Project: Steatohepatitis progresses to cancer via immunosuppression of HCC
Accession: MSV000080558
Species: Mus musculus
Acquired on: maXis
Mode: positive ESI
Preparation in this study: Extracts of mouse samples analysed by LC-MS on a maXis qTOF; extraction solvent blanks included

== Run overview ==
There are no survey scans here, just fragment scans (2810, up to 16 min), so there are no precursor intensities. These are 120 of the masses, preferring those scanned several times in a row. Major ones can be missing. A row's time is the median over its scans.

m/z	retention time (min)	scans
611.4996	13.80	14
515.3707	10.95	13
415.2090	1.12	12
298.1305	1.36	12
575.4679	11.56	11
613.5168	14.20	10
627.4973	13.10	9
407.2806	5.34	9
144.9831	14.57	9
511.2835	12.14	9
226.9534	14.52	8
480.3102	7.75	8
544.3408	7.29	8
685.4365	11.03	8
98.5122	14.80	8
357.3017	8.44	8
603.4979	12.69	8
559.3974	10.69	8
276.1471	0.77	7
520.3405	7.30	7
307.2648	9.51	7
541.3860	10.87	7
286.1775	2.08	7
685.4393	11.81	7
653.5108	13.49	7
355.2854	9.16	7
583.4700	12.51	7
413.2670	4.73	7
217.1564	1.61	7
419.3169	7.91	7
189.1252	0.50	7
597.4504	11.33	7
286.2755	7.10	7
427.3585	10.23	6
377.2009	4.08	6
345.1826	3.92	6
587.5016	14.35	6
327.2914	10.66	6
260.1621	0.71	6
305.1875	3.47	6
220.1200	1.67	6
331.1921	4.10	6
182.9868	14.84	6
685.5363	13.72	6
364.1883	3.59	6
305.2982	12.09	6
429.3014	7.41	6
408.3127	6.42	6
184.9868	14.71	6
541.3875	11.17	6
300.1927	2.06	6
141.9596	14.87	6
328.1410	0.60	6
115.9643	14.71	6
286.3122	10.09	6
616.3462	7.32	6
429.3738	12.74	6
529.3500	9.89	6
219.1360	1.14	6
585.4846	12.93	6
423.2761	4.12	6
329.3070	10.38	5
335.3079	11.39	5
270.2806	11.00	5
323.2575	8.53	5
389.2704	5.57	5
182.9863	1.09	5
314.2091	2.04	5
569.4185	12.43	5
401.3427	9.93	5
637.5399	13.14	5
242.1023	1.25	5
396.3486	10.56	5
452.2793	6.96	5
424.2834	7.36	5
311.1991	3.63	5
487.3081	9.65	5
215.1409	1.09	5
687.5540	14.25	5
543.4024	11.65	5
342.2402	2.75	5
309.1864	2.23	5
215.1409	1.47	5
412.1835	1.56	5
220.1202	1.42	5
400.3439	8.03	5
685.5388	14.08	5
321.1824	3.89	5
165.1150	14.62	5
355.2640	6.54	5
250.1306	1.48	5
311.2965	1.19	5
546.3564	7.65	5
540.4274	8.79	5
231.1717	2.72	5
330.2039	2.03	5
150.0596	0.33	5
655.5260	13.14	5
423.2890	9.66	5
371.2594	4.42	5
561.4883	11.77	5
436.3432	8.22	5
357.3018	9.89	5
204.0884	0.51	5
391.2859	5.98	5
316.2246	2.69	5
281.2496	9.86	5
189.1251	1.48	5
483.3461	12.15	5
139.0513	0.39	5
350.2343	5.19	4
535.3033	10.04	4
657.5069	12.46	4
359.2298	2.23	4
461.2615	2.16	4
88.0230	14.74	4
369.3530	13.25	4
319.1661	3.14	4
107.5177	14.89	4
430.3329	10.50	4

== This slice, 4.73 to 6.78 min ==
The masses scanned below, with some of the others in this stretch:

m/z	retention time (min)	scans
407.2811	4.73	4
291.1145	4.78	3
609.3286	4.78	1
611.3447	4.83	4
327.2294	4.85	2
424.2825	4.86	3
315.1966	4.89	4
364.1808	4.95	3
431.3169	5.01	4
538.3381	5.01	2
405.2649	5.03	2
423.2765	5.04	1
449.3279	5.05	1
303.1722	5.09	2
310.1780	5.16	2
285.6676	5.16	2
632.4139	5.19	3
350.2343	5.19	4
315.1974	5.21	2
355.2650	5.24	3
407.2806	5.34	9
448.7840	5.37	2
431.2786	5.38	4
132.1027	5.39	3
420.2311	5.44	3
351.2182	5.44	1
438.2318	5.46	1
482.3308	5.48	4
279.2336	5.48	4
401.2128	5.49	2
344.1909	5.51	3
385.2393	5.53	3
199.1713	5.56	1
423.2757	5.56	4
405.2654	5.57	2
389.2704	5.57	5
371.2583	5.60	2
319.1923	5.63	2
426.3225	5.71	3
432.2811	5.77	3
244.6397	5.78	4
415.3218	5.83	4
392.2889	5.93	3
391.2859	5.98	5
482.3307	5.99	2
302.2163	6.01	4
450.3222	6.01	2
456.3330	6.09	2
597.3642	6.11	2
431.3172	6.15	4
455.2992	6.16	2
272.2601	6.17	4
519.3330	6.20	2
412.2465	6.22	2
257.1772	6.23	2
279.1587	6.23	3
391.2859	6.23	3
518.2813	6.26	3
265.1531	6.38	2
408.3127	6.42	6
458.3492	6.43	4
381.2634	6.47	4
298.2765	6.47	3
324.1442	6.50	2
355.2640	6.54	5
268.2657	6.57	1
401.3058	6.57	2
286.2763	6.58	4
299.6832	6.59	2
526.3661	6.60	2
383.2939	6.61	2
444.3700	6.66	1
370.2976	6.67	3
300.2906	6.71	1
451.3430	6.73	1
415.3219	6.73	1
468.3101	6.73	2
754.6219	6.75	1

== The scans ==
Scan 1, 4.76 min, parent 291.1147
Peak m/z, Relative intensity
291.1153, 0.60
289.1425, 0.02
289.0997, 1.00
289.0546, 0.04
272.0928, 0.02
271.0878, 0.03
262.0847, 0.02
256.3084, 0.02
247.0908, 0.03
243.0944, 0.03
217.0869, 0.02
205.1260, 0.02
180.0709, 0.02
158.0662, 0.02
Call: Tentative composition C18H15N2O2+.

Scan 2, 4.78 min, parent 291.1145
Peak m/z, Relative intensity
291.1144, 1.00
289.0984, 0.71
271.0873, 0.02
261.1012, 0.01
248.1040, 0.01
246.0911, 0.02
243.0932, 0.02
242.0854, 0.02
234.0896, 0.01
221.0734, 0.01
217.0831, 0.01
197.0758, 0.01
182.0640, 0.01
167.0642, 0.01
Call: Tentative composition C18H15N2O2+.

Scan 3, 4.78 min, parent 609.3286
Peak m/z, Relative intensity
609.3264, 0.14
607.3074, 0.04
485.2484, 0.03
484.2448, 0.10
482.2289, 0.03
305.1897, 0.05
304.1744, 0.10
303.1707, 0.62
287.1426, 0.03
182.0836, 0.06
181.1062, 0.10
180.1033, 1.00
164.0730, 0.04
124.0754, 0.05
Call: Ion C33H45N4O7+, likely [M+H]+ of C33H44N4O7; structure open. (p = 0.85). Class: Tetrapyrroles and derivatives.
Fragment ions:
- 609.3264 C33H45N4O7+ precursor
- 182.0836 C9H12NO3+
- 180.1033 C10H14NO2+
- 124.0754 C7H10NO+

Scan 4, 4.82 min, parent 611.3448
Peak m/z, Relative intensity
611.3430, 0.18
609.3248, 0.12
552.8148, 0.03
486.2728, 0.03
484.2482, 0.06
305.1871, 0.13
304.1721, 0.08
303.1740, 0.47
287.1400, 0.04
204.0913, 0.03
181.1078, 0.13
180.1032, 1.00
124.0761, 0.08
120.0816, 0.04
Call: Ion C33H47N4O7+, likely [M+H]+ of C33H46N4O7; structure open. (p = 0.82). Class: Tetrapyrroles and derivatives.
Fragment ions:
- 611.3430 C33H47N4O7+ precursor
- 305.1871 C17H25N2O3+
- 304.1721 C21H22NO+
- 180.1032 C10H14NO2+
- 124.0761 C7H10NO+

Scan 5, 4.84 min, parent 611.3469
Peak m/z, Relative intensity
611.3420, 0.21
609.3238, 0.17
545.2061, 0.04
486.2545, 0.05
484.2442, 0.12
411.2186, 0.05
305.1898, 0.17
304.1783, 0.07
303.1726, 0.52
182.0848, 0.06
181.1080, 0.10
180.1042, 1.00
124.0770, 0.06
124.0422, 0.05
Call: Ion C33H47N4O7+, likely [M+H]+ of C33H46N4O7; structure open. (p = 0.81). Class: Tetrapyrroles and derivatives.
Fragment ions:
- 611.3420 C33H47N4O7+ precursor
- 486.2545 C27H36NO7+ (C6H11N3 lost)
- 484.2442 C26H34N3O6+ (C7H13NO lost)
- 180.1042 C10H14NO2+
- 124.0770 C7H10NO+

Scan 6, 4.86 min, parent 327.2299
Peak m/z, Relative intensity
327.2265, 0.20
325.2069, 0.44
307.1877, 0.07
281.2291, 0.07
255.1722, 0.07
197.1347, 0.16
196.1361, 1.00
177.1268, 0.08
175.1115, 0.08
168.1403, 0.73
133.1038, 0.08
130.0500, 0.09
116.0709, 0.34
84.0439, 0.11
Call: Tentative composition C17H31N2O4+. A better scan would help confirm this. (p = 0.74).
Fragment ions:
- 327.2265 C17H31N2O4+ precursor
- 255.1722 C13H23N2O3+ (C4H8O lost)
- 197.1347 C15H17+
- 196.1361 C11H18NO2+ (C6H13NO2 lost)
- 177.1268 C12H17O+ (C5H14N2O3 lost)
- 175.1115 C12H15O+
- 168.1403 C10H18NO+ (C7H13NO3 lost)
- 130.0500 C5H8NO3+ (C12H23NO lost)
- 116.0709 C5H10NO2+
- 84.0439 C4H6NO+

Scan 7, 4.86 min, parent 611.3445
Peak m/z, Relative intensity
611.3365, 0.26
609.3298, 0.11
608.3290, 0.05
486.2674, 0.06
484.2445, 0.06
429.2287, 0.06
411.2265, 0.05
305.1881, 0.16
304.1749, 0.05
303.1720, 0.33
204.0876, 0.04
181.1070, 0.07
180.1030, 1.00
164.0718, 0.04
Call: Ion C33H47N4O7+, likely [M+H]+ of C33H46N4O7; structure open. (p = 0.78).
Fragment ions:
- 484.2445 C26H34N3O6+ (C7H13NO lost)
- 429.2287 C25H33O6+ (C8H14N4O lost)
- 303.1720 C17H23N2O3+
- 180.1030 C10H14NO2+

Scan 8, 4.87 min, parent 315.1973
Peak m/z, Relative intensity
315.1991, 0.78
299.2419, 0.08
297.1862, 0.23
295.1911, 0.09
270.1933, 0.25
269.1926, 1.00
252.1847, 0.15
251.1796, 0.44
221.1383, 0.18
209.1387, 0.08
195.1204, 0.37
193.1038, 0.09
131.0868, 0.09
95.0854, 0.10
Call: Ion C20H27O3+, likely [M+H]+ of C20H26O3; structure open. (p = 0.77).
Fragment ions:
- 315.1991 C20H27O3+ precursor
- 297.1862 C20H25O2+ (H2O lost)
- 269.1926 C19H25O+ (CH2O2 lost)
- 251.1796 C19H23+ (CH2O2 + H2O lost)
- 131.0868 C10H11+ (C10H16O3 lost)
- 95.0854 C7H11+

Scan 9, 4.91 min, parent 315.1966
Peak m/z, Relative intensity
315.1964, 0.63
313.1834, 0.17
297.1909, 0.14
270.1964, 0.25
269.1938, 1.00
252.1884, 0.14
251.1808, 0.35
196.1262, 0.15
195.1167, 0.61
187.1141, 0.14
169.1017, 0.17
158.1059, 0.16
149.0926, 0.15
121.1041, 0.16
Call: Ion C20H27O3+, likely [M+H]+ of C20H26O3; structure open. (p = 0.77).
Fragment ions:
- 315.1964 C20H27O3+ precursor
- 269.1938 C19H25O+ (CH2O2 lost)
- 251.1808 C19H23+ (CH2O2 + H2O lost)
- 195.1167 C15H15+ (C5H12O3 lost)
- 187.1141 C13H15O+ (C7H12O2 lost)
- 169.1017 C13H13+ (C7H14O3 lost)

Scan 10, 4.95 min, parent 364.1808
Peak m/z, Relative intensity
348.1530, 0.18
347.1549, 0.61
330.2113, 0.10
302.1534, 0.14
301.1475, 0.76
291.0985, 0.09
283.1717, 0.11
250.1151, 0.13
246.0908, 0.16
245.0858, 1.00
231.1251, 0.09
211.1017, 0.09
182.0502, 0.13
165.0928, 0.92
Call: Ion C16H30NO6S+, likely [M+NH4]+ of C16H26O6S; structure open. (p = 0.87).
Fragment ions:
- 348.1530 C15H26NO6S+ (CH4 lost)
- 347.1549 C16H27O6S+ (NH3 lost)
- 301.1475 C15H25O4S+ (CH5NO2 lost)
- 245.0858 C11H17O4S+ (C5H13NO2 lost)
- 231.1251 C11H19O5+ (C5H11NOS lost)
- 211.1017 C8H19O4S+ (C8H11NO2 lost)
- 182.0502 C5H12NO4S+ (C11H18O2 lost)
- 165.0928 C10H13O2+

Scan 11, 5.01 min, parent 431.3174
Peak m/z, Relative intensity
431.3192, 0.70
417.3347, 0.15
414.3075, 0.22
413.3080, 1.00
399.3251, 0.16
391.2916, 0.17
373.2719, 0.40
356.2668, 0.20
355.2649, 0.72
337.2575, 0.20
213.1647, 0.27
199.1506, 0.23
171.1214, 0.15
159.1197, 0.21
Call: Tentative composition C27H43O4+. (p = 0.89).
Fragment ions:
- 431.3192 C27H43O4+ precursor
- 413.3080 C27H41O3+ (H2O lost)
- 373.2719 C24H37O3+ (C3H6O lost)
- 355.2649 C24H35O2+ (C3H8O2 lost)
- 337.2575 C24H33O+
- 213.1647 C16H21+
- 199.1506 C15H19+

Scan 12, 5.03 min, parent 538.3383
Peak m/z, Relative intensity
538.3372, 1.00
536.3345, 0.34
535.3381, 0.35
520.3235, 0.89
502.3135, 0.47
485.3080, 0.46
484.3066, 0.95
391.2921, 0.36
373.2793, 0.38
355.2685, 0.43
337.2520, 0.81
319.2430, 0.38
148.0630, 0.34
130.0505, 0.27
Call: Tentative composition C29H48NO8+. (p = 0.59). Class: Steroids and steroid derivatives.
Fragment ions:
- 538.3372 C29H48NO8+ precursor
- 520.3235 C29H46NO7+ (H2O lost)
- 502.3135 C29H44NO6+ (2 H2O lost)
- 484.3066 C29H42NO5+ (3 H2O lost)
- 355.2685 C24H35O2+ (C5H13NO6 lost)
- 130.0505 C5H8NO3+
Candidates for C29H47NO8 [M+H]+, with the chance of each:
- Glu-CA, CC(CCC(=O)NC(CCC(=O)O)C(=O)O)C1CCC2C3C(O)CC4CC(O)CCC4(C)C3CC(O)C12C 0.06
- CC(CCC(=O)O)C1CCC2C3C(O)CC4CC(OC(=O)CCC(N)C(=O)O)CCC4(C)C3CC(O)C12C 0.04
- not listed 0.90

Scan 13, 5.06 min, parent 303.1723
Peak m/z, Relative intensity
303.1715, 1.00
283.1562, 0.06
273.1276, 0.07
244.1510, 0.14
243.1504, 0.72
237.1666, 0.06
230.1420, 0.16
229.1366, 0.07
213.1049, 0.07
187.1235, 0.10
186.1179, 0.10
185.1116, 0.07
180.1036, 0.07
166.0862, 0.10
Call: Tentative composition C17H23N2O3+. (p = 0.57).
Fragment ions:
- 303.1715 C17H23N2O3+ precursor
- 273.1276 C15H17N2O3+ (C2H6 lost)
- 243.1504 C15H19N2O+ (C2H4O2 lost)
- 229.1366 C14H17N2O+ (C3H6O2 lost)
- 213.1049 C13H13N2O+ (C4H10O2 lost)
- 187.1235 C12H15N2+ (C5H8O3 lost)
- 180.1036 C10H14NO2+ (C7H9NO lost)
- 166.0862 C9H12NO2+ (C8H11NO lost)

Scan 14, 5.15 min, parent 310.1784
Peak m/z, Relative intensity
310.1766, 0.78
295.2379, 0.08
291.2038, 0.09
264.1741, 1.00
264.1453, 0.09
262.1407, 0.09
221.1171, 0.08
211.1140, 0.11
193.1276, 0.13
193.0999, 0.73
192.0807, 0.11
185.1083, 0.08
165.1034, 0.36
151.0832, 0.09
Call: Tentative composition C15H24N3O4+. A better scan would help confirm this. (p = 0.68).
Fragment ions:
- 310.1766 C15H24N3O4+ precursor
- 264.1741 C14H22N3O2+ (CH2O2 lost)
- 221.1171 C13H17O3+ (C2H7N3O lost)
- 193.0999 C10H13N2O2+ (C5H11NO2 lost)
- 192.0807 C14H10N+
- 185.1083 C12H13N2+
- 165.1034 C9H13N2O+ (C6H11NO3 lost)

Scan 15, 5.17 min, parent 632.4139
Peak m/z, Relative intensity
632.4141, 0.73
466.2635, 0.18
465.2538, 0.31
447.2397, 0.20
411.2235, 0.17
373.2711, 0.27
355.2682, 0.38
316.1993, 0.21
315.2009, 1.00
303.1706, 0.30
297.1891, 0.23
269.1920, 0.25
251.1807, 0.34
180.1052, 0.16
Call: Tentative composition C36H58NO8+. A better scan would help confirm this. (p = 0.51).
Fragment ions:
- 632.4141 C36H58NO8+ precursor
- 465.2538 C25H37O8+ (C11H21N lost)
- 447.2397 C25H35O7+ (C11H23NO lost)
- 373.2711 C24H37O3+
- 355.2682 C24H35O2+
- 269.1920 C19H25O+
- 251.1807 C19H23+

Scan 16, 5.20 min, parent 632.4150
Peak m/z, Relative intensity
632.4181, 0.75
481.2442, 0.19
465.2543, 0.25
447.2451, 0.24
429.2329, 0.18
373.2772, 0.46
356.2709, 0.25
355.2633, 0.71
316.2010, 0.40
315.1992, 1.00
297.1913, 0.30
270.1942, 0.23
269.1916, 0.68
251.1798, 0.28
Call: Tentative composition C36H58NO8+. A better scan would help confirm this. (p = 0.70).
Fragment ions:
- 632.4181 C36H58NO8+ precursor
- 465.2543 C25H37O8+ (C11H21N lost)
- 429.2329 C25H33O6+
- 373.2772 C24H37O3+
- 355.2633 C24H35O2+
- 297.1913 C13H29O7+
- 269.1916 C19H25O+
- 251.1798 C19H23+

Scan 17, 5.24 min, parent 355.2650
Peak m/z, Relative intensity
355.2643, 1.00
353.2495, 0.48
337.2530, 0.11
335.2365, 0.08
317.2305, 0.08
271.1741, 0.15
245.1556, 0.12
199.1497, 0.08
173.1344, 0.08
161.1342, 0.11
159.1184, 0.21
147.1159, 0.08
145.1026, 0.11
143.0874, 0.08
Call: Ion formula C24H35O2+; adduct and structure open. (p = 0.95). Class: Steroids and steroid derivatives.
Fragment ions:
- 355.2643 C24H35O2+ precursor
- 337.2530 C24H33O+ (H2O lost)
- 245.1556 C16H21O2+ (C8H14 lost)
- 199.1497 C15H19+ (C9H16O2 lost)
- 173.1344 C13H17+ (C11H18O2 lost)
- 161.1342 C12H17+ (C12H18O2 lost)
- 159.1184 C12H15+ (C12H20O2 lost)
- 147.1159 C11H15+
- 145.1026 C11H13+
- 143.0874 C11H11+

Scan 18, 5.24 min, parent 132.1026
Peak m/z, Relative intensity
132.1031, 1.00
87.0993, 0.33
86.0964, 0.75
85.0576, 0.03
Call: Ion C6H14NO2+, likely [M+H]+ of C6H13NO2; structure open. (p = 0.90). Class: Carboxylic acids and derivatives.
Fragment ions:
- 132.1031 C6H14NO2+ precursor
- 86.0964 C5H12N+ (CH2O2 lost)

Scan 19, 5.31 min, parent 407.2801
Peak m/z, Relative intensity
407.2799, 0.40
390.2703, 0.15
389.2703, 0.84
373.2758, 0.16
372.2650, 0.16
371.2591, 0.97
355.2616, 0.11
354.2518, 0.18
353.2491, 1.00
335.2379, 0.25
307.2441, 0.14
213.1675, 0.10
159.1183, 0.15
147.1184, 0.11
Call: Tentatively 3-alpha-7-beta-12-keto, CC(CCC(=O)O)C1CCC2C3C(O)CC4CC(O)CCC4(C)C3CC(=O)C12C (C24H38O5, [M+H]+). (p = 0.56). Class: Steroids and steroid derivatives.
Fragment ions:
- 407.2799 C24H39O5+ precursor
- 389.2703 C24H37O4+ (H2O lost)
- 371.2591 C24H35O3+ (2 H2O lost)
- 353.2491 C24H33O2+ (3 H2O lost)
- 335.2379 C24H31O+
- 307.2441 C23H31+
- 159.1183 C12H15+
- 147.1184 C11H15+
Candidates for C24H38O5 [M+H]+, with the chance of each:
- 3-alpha-7-beta-12-keto, CC(CCC(=O)O)C1CCC2C3C(O)CC4CC(O)CCC4(C)C3CC(=O)C12C 0.56
- 3alpha,12beta-Dihydroxy-11-oxo-5beta-cholan-24-oic Acid, CC(CCC(=O)O)C1CCC2C3CCC4CC(O)CCC4(C)C3C(=O)C(O)C12C 0.05
- CC(CCC(=O)O)C1CC(=O)C2C3CCC4CC(O)CCC4(C)C3CC(O)C12C 0.04
- not listed 0.35

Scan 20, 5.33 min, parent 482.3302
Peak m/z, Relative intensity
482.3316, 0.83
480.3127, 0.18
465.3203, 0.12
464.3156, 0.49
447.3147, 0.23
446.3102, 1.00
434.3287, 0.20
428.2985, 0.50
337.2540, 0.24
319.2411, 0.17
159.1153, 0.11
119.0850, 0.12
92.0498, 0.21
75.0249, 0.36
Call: Tentatively CSCCNC(=O)CCC(C)C1CCC2C3C(O)CC4CC(O)CCC4(C)C3CC(O)C12C or a related isomer (C27H47NO4S, [M+H]+). (p = 0.52). Class: Steroids and steroid derivatives. A better scan would help confirm this.
Fragment ions:
- 482.3316 C27H48NO4S+ precursor
- 446.3102 C27H44NO2S+ (2 H2O lost)
- 434.3287 C26H44NO4+ (CH4S lost)
- 428.2985 C27H42NOS+ (3 H2O lost)
- 319.2411 C24H31+
- 119.0850 C9H11+
- 92.0498 C6H6N+
Candidates for C27H47NO4S [M+H]+, with the chance of each:
- CSCCNC(=O)CCC(C)C1CCC2C3C(O)CC4CC(O)CCC4(C)C3CC(O)C12C 0.37
- CSCCNC(=O)CCC(C)C1CCC2C3C(O)C(O)C4CC(O)CCC4(C)C3CCC12C 0.11
- not listed 0.52

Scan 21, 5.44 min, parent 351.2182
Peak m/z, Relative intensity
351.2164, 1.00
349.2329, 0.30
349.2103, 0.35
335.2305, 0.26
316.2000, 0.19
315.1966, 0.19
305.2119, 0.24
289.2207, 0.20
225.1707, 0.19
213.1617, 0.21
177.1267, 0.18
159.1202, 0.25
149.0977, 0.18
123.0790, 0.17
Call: Ion formula C20H31O5+; adduct and structure open.

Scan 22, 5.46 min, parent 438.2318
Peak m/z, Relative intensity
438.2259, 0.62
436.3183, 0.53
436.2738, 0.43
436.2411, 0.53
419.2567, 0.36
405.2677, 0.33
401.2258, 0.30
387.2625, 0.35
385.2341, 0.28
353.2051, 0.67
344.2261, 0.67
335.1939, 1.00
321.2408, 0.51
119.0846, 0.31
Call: Tentative formulas, best first: C23H36NO5S+, score 0.14.

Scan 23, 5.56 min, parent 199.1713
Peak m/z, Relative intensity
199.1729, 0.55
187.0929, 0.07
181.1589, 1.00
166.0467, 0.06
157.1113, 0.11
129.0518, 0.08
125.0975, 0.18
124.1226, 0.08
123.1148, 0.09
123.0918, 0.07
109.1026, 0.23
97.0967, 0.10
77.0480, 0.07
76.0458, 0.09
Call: Tentative formulas, best first: C12H23O2+, score 0.75. The first would be C12H22O2 as [M+H]+. If C12H23O2+: fragment formulas: 181.1589 C12H21O+, 125.0975 C8H13O+, 109.1026 C8H13+.

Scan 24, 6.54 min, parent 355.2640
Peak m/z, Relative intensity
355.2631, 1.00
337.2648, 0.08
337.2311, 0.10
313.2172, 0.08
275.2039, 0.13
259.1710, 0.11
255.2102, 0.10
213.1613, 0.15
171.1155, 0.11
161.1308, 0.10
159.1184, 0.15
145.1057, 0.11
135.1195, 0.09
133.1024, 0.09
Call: Ion formula C24H35O2+; adduct and structure open. A better scan would help confirm this.

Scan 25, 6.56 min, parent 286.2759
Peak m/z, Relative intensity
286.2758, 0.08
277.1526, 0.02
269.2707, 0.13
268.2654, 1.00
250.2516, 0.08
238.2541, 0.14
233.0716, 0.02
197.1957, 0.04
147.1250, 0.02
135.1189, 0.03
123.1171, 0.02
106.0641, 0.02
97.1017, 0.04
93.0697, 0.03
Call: Tentatively 1-aminoheptadec-3-ene-1,2-diol, CCCCCCCCCCCCCC=CC(O)C(N)O or a related isomer (C17H35NO2, [M+H]+). (p = 0.51).
Fragment ions:
- 286.2758 C17H36NO2+ precursor
- 268.2654 C17H34NO+ (H2O lost)
- 250.2516 C17H32N+ (2 H2O lost)
- 238.2541 C16H32N+ (CH4O2 lost)
- 97.1017 C7H13+ (C10H23NO2 lost)

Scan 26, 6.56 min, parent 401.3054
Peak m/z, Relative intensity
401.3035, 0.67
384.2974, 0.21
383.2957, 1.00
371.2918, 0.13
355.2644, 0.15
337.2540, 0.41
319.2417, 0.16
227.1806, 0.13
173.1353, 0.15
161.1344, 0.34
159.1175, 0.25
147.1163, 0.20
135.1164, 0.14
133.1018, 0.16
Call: Tentatively CCOC(=O)CCC(C)C1CCC2C3C(O)C(O)C4CC(O)CCC4(C)C3CCC12C or a related isomer (C26H44O5, [M+H-2H2O]+). (p = 0.51). Class: Steroids and steroid derivatives.
Fragment ions:
- 401.3035 C26H41O3+ precursor
- 383.2957 C26H39O2+ (H2O lost)
- 371.2918 C25H39O2+ (CH2O lost)
- 355.2644 C24H35O2+ (C2H6O lost)
- 337.2540 C24H33O+
- 319.2417 C24H31+
- 227.1806 C17H23+ (C9H18O3 lost)
- 173.1353 C13H17+
- 161.1344 C12H17+
- 159.1175 C12H15+
- 147.1163 C11H15+
- 135.1164 C10H15+
- 133.1018 C10H13+
Candidates for C26H44O5 [M+H-2H2O]+, with the chance of each:
- CCOC(=O)CCC(C)C1CCC2C3C(O)C(O)C4CC(O)CCC4(C)C3CCC12C 0.40
- not listed 0.60

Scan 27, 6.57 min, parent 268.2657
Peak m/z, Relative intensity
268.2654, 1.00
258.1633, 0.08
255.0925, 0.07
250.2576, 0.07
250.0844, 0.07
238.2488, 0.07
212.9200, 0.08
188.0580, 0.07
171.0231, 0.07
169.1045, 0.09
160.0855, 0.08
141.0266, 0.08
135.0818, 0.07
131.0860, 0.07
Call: Tentative composition C17H34NO+. A better scan would help confirm this.

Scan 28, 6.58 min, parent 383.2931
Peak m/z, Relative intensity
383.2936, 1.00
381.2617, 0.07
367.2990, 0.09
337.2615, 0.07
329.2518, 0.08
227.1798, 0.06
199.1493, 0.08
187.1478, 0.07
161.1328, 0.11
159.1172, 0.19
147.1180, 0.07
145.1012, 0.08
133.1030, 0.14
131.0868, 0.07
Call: Tentative composition C26H39O2+. A better scan would help confirm this. (p = 0.87).
Fragment ions:
- 383.2936 C26H39O2+ precursor
- 329.2518 C22H33O2+ (C4H6 lost)
- 227.1798 C17H23+ (C9H16O2 lost)
- 199.1493 C15H19+ (C11H20O2 lost)
- 187.1478 C14H19+ (C12H20O2 lost)
- 161.1328 C12H17+
- 159.1172 C12H15+
- 147.1180 C11H15+
- 145.1012 C11H13+
- 133.1030 C10H13+
- 131.0868 C10H11+

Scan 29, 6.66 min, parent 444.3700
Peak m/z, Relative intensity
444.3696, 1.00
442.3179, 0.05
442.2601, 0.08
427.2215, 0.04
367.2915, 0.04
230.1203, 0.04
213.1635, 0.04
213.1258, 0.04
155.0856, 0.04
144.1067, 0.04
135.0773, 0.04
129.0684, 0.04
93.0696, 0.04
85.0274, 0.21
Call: Tentative composition C25H50NO5+. A better scan would help confirm this.

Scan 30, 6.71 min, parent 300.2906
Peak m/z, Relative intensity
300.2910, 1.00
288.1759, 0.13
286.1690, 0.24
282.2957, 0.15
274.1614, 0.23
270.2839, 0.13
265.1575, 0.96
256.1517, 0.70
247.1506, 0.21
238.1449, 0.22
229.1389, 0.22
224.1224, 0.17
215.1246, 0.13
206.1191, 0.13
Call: Tentative composition C18H38NO2+. Much of the strong signal is not assigned to this ion.

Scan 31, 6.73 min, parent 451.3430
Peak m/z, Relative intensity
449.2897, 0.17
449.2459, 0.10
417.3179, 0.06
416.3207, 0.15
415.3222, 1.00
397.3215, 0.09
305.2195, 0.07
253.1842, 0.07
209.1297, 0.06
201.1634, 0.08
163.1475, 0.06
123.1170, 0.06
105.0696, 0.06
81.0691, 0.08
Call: Tentative composition C27H47O5+. (p = 0.59).
Fragment ions:
- 415.3222 C27H43O3+ (2 H2O lost)
- 201.1634 C15H21+
- 163.1475 C12H19+
- 123.1170 C9H15+
- 105.0696 C8H9+
- 81.0691 C6H9+

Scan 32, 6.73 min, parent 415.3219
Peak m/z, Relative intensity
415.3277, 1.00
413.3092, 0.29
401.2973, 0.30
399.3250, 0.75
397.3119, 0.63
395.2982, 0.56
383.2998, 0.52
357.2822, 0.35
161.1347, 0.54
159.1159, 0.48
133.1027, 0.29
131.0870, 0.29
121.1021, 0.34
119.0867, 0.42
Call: Ion formula C27H43O3+; adduct and structure open. (p = 0.96).
Fragment ions:
- 397.3119 C27H41O2+ (H2O lost)
- 383.2998 C26H39O2+ (CH4O lost)
- 357.2822 C24H37O2+ (C3H6O lost)
- 161.1347 C12H17+
- 159.1159 C12H15+
- 133.1027 C10H13+
- 131.0870 C10H11+
- 121.1021 C9H13+
- 119.0867 C9H11+

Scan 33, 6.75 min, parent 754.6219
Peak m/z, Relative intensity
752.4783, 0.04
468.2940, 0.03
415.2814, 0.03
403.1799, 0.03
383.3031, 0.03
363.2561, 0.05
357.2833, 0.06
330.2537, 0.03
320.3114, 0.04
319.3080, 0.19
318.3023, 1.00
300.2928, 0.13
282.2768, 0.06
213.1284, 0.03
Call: Ion C44H84NO8+, likely [M+H-H2O]+ of C44H85NO9; structure open. (p = 0.75).
Fragment ions:
- 363.2561 C22H35O4+
- 357.2833 C24H37O2+
- 318.3023 C18H40NO3+
- 300.2928 C18H38NO2+
Candidates for C44H83NO8 [M+H]+, with the chance of each:
- CCCCCC=CCC=CCCCCCCCCCC(=O)NC(COC1OC(C)C(O)C(O)C1O)C(O)C(O)CCCCCCCCCCCCCC 0.15
- not listed 0.85

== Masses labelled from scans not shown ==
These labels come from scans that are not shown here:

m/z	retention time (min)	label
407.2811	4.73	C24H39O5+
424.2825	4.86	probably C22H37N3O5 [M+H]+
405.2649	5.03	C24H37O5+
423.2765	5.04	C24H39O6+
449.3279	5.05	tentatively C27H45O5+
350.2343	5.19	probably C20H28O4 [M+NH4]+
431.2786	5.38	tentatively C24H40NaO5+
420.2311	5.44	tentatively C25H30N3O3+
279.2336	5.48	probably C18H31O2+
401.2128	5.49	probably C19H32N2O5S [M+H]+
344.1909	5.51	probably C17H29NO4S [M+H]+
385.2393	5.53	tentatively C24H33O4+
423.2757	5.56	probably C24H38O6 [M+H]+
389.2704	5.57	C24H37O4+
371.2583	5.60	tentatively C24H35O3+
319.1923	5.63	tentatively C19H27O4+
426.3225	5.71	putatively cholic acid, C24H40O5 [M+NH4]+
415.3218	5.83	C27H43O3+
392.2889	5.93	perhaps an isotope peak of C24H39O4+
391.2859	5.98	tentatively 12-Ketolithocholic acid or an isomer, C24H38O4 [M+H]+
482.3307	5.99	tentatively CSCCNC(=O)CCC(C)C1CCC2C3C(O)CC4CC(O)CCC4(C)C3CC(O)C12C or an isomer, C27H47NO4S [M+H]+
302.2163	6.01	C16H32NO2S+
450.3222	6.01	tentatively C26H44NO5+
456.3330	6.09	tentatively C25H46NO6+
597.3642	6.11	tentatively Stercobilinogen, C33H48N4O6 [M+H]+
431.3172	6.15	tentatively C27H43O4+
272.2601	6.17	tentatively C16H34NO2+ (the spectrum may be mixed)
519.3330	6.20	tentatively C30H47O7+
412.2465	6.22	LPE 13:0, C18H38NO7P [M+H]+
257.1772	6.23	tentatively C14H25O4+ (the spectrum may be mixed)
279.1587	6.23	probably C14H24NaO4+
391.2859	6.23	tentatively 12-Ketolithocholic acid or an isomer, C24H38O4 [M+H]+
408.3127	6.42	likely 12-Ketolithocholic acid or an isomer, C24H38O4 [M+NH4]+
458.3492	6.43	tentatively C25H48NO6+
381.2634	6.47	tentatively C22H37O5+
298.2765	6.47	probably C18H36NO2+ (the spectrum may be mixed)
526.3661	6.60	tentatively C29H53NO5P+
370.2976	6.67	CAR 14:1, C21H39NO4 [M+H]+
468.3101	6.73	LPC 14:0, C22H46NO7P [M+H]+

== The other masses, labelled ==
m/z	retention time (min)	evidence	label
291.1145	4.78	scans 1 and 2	tentatively C18H15N2O2+
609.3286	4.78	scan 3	probably C33H44N4O7 [M+H]+
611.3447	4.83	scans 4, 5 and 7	probably C33H46N4O7 [M+H]+
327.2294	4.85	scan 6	tentatively C17H31N2O4+
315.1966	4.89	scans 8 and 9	probably C20H26O3 [M+H]+
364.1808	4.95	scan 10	probably C16H26O6S [M+NH4]+
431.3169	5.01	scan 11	tentatively C27H43O4+
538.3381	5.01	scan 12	tentatively C29H48NO8+
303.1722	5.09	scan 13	tentatively C17H23N2O3+
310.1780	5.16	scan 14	tentatively C15H24N3O4+
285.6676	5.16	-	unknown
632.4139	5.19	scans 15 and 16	tentatively C36H58NO8+
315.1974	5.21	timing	probably [M+H-H2O]+ of the molecule that gives 350.2343 (C20H28O4)
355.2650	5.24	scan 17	C24H35O2+
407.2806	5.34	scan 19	tentatively 3-alpha-7-beta-12-keto, C24H38O5 [M+H]+
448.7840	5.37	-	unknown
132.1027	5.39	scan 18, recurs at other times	probably C6H13NO2 [M+H]+ (perhaps background, or a peak's tail)
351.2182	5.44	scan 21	probably C20H31O5+
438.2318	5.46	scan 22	unknown
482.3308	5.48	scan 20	tentatively CSCCNC(=O)CCC(C)C1CCC2C3C(O)CC4CC(O)CCC4(C)C3CC(O)C12C or an isomer, C27H47NO4S [M+H]+
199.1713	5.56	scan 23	unknown
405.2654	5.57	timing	probably [M+H-H2O]+ of the molecule that gives 423.2757 (C24H38O6)
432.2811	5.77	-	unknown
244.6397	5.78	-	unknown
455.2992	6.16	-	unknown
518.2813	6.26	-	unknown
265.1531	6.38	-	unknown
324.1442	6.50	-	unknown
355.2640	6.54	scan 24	probably C24H35O2+
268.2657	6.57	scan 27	tentatively C17H34NO+
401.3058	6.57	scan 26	tentatively CCOC(=O)CCC(C)C1CCC2C3C(O)C(O)C4CC(O)CCC4(C)C3CCC12C or an isomer, C26H44O5 [M+H-2H2O]+
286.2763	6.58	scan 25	tentatively 1-aminoheptadec-3-ene-1,2-diol or an isomer, C17H35NO2 [M+H]+
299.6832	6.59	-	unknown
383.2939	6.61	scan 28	tentatively C26H39O2+
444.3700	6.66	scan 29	tentatively C25H50NO5+
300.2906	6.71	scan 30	tentatively C18H38NO2+ (the spectrum may be mixed)
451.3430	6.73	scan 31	tentatively C27H47O5+
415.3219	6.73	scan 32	C27H43O3+
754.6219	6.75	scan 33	probably C44H85NO9 [M+H-H2O]+

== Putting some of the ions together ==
- At 5.19 min, 2 masses probably come from one molecule, C20H28O4: 350.2343 [M+NH4]+ and 315.1974 [M+H-H2O]+.
- At 5.56 min, 2 masses probably come from one molecule, C24H38O6: 423.2757 [M+H]+ and 405.2654 [M+H-H2O]+.